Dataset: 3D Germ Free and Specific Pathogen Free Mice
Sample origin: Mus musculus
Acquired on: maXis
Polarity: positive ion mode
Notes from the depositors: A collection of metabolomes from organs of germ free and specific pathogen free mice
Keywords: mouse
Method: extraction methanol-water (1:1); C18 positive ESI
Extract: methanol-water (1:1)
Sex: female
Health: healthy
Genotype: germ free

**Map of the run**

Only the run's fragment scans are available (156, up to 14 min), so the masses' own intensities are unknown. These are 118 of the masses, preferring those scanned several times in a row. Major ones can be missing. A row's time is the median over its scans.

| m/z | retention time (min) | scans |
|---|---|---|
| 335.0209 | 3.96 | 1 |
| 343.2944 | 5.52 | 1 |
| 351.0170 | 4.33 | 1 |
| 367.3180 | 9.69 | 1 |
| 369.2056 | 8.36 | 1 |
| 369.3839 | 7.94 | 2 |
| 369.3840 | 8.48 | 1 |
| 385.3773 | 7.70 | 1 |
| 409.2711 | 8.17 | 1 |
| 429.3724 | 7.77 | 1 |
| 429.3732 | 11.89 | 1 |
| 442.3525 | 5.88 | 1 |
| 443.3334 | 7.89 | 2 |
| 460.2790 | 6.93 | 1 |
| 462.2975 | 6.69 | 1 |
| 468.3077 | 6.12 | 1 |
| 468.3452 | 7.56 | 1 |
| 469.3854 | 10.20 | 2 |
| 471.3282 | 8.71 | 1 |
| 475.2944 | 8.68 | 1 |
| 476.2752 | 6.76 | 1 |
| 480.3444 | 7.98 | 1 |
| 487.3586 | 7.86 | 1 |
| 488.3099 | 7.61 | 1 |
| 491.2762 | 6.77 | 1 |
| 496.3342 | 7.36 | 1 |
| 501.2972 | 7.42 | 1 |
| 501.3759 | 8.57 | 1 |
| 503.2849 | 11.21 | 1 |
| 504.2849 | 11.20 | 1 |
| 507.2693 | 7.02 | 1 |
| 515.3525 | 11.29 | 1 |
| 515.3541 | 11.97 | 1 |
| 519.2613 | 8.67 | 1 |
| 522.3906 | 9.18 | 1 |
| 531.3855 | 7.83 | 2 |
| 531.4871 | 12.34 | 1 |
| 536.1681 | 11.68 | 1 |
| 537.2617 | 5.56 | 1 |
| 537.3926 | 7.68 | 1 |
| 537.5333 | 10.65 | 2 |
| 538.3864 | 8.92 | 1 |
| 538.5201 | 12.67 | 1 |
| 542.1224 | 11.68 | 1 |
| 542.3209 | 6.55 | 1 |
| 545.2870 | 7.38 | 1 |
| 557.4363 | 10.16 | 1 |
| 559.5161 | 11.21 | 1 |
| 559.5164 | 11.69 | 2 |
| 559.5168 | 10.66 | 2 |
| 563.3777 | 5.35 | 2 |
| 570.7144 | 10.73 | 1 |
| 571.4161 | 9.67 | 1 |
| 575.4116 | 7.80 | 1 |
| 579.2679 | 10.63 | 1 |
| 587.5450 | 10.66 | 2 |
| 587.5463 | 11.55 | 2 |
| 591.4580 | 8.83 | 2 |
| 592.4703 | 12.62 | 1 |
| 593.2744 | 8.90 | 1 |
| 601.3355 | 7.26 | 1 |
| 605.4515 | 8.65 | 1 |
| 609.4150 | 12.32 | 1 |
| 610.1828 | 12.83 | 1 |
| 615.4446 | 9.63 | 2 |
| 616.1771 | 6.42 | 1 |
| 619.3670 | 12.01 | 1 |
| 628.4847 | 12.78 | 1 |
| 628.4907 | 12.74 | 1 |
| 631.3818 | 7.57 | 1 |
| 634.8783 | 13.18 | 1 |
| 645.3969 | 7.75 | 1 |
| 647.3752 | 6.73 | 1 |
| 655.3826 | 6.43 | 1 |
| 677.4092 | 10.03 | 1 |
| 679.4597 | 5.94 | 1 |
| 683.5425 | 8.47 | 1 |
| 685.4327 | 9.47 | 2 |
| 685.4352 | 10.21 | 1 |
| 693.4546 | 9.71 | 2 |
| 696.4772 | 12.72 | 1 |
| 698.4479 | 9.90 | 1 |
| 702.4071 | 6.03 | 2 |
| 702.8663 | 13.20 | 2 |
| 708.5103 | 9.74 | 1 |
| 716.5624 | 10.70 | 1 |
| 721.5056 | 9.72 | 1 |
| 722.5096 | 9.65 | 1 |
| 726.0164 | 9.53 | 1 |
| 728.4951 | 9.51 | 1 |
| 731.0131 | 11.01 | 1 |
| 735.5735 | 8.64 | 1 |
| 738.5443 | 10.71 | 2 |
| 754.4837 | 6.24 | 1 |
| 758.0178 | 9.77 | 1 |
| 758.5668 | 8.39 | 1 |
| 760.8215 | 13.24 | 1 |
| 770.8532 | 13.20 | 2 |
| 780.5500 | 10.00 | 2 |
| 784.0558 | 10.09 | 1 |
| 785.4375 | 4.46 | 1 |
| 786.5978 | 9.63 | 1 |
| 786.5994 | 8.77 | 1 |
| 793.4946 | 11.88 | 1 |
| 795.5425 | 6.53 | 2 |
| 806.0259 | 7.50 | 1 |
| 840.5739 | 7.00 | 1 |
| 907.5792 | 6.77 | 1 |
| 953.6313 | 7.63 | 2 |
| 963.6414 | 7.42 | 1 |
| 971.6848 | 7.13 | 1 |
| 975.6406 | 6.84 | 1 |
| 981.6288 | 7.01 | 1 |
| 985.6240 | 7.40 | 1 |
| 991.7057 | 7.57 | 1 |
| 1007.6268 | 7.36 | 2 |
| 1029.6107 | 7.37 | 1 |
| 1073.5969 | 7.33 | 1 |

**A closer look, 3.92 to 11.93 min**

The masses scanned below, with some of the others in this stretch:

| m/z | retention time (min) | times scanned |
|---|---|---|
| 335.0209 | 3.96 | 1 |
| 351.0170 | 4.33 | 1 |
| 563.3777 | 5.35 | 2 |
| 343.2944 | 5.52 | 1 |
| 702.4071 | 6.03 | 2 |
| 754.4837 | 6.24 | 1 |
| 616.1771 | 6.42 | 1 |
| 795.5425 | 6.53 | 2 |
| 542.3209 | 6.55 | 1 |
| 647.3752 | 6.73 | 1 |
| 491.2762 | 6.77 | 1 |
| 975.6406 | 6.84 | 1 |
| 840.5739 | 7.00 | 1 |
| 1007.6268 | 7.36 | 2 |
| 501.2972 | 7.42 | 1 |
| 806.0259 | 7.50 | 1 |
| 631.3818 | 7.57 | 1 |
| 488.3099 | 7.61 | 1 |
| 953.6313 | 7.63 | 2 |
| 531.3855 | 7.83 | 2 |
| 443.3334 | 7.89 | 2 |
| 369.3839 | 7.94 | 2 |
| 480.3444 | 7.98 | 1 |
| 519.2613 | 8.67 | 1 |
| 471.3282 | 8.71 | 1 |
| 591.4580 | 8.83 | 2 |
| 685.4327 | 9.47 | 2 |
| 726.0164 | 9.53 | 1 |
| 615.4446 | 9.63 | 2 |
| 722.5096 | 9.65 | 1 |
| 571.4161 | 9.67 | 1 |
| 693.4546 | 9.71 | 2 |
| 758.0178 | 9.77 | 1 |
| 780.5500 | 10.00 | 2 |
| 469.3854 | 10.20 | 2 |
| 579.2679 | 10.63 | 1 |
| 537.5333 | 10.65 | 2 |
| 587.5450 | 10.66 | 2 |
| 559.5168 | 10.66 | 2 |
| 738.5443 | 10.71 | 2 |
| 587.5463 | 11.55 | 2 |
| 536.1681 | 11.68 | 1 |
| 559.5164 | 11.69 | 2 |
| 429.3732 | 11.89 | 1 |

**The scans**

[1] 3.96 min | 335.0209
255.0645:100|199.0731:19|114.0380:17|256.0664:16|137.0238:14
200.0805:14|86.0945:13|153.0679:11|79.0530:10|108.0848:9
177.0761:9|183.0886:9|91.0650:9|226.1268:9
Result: Losses from the precursor: SO3 to 255.0645.

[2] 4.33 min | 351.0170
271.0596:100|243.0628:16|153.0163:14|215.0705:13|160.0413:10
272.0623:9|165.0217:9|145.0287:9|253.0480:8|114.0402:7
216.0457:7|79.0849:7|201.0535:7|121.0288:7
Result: Likely formula C15H10O8S ([M+H]+, ion C15H11O8S+). (p = 0.71).
Possible structures for C15H10O8S [M+H]+ (probability): 0.19 Genistein 7-sulfate, O=c1c(-c2ccc(O)cc2)coc2cc(OS(=O)(=O)O)cc(O)c12; 0.05 O=c1cc(O)cc2oc(-c3cccc(OS(=O)(=O)O)c3)c(O)cc1-2; 0.76 none of these
Fragment ions: 271.0596 = C15H11O5+; 253.0480 = C15H9O4+; 215.0705 = C13H11O3+; 201.0535 = C12H9O3+; 145.0287 = C9H5O2+; 121.0288 = C7H5O2+

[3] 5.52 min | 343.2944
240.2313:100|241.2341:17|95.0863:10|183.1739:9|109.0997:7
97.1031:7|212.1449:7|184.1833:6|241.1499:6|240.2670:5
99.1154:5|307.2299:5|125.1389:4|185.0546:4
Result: Composition C19H39N2O3+; not identified further. A better scan would help confirm this. (p = 0.97).
Fragment ions: 240.2313 = C15H30NO+; 183.1739 = C12H23O+; 95.0863 = C7H11+

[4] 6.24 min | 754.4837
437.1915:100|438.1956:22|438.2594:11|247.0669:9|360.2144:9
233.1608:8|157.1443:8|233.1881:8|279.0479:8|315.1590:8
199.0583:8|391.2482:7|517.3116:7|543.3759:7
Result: Small ions: 157.1443 C7H17N4+.

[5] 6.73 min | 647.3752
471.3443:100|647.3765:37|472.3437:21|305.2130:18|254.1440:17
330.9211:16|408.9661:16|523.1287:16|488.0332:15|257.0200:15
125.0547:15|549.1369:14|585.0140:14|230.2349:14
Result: Best ion formula, uncertain: C34H56NaO10+.

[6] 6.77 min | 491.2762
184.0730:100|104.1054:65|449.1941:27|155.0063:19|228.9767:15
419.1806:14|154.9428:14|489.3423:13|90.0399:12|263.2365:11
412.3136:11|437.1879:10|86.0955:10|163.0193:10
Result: Small ions: 86.0955 C5H12N+.

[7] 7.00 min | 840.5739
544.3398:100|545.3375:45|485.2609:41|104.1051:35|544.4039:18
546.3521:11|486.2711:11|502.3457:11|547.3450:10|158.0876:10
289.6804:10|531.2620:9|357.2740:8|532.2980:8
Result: Composition C46H83NO10P+; not identified further. (p = 0.90). Likely class: Glycerophospholipids.
Fragment ions: 545.3375 = C31H47NO7+•; 544.4039 = C34H57O3P+•; 544.3398 = C28H51NO7P+; 502.3457 = C30H49NO3P+

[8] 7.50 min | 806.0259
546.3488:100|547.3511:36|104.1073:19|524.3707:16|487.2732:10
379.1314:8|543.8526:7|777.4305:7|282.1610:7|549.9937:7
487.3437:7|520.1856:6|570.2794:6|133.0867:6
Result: Small ions: 133.0867 C6H13O3+, 104.1073 C5H14NO+. Possible markers: 104.1073 (choline).

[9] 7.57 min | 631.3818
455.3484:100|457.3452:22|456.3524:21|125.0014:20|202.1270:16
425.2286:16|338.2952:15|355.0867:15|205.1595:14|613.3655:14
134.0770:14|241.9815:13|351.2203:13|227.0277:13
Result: Best ion formula, uncertain: C34H56NaO9+. A better scan would help confirm this.

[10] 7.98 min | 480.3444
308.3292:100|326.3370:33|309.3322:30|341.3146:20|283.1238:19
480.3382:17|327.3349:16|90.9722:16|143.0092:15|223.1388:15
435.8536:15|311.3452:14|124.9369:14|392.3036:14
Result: Best ion formula, uncertain: C24H51NO6P+.

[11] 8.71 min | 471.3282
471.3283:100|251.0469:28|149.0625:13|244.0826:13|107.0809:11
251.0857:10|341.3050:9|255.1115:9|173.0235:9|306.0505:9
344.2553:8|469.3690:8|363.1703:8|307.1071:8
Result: Small ions: 107.0809 C3H11N2O2+.

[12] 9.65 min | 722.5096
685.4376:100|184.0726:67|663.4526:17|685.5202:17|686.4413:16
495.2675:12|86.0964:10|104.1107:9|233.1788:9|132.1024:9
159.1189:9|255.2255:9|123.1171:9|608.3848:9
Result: Best ion formula, uncertain: C41H73NO7P+. Some main peaks are unassigned, so the spectrum may be mixed.

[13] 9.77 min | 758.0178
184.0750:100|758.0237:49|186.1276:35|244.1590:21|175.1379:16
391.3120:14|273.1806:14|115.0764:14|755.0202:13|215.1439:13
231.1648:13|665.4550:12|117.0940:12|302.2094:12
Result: Unassigned.

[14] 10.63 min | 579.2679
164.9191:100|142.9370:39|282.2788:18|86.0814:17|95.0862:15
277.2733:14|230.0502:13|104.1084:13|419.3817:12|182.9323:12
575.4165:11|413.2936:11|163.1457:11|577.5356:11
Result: Small ions: 95.0862 C7H11+.

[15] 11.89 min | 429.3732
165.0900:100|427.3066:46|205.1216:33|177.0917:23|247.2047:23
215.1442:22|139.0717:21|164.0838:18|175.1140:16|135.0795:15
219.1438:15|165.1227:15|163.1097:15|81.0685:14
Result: Composition C29H49O2+; not identified further.

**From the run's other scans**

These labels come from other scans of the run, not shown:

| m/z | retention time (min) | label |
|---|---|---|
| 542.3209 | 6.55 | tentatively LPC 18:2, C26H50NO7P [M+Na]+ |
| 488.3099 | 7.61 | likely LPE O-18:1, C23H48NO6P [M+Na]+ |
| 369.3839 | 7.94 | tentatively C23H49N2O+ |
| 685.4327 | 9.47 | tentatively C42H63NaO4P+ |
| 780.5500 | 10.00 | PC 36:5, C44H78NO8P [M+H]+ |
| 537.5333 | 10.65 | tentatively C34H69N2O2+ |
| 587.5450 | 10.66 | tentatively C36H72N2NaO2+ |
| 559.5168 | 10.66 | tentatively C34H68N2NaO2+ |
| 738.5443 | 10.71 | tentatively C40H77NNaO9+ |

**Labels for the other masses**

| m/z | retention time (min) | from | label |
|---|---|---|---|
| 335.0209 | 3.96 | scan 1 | unknown |
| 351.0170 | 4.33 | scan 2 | probably C15H10O8S [M+H]+ |
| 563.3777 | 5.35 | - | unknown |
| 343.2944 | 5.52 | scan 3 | probably C19H39N2O3+ |
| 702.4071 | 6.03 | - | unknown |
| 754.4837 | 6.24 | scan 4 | unknown |
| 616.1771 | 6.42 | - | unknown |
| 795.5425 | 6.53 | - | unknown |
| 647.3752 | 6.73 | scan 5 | tentatively C34H56NaO10+ |
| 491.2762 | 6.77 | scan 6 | unknown |
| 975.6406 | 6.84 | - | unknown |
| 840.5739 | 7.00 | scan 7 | C46H83NO10P+ |
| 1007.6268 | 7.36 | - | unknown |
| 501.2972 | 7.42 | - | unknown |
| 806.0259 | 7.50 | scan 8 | unknown |
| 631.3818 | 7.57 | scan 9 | tentatively C34H56NaO9+ |
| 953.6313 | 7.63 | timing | probably [2M+Na]+ of the molecule that gives 488.3099 (likely LPE O-18:1) |
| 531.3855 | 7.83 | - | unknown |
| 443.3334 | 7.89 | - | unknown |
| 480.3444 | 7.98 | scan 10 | tentatively C24H51NO6P+ |
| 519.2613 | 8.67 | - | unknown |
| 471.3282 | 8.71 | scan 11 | unknown |
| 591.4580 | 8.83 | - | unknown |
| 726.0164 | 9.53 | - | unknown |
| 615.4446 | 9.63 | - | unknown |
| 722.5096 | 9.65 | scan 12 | tentatively C41H73NO7P+ (the spectrum may be mixed) |
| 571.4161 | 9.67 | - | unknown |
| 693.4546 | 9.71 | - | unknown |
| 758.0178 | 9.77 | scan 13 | unknown |
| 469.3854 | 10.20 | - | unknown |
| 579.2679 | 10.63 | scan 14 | unknown |
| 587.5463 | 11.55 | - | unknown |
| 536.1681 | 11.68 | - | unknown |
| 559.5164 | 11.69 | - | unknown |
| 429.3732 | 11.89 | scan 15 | probably C29H49O2+ |

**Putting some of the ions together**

- At 7.61 min, 2 masses probably come from one molecule, likely LPE O-18:1 (C23H48NO6P): 488.3099 [M+Na]+ and 953.6313 [2M+Na]+.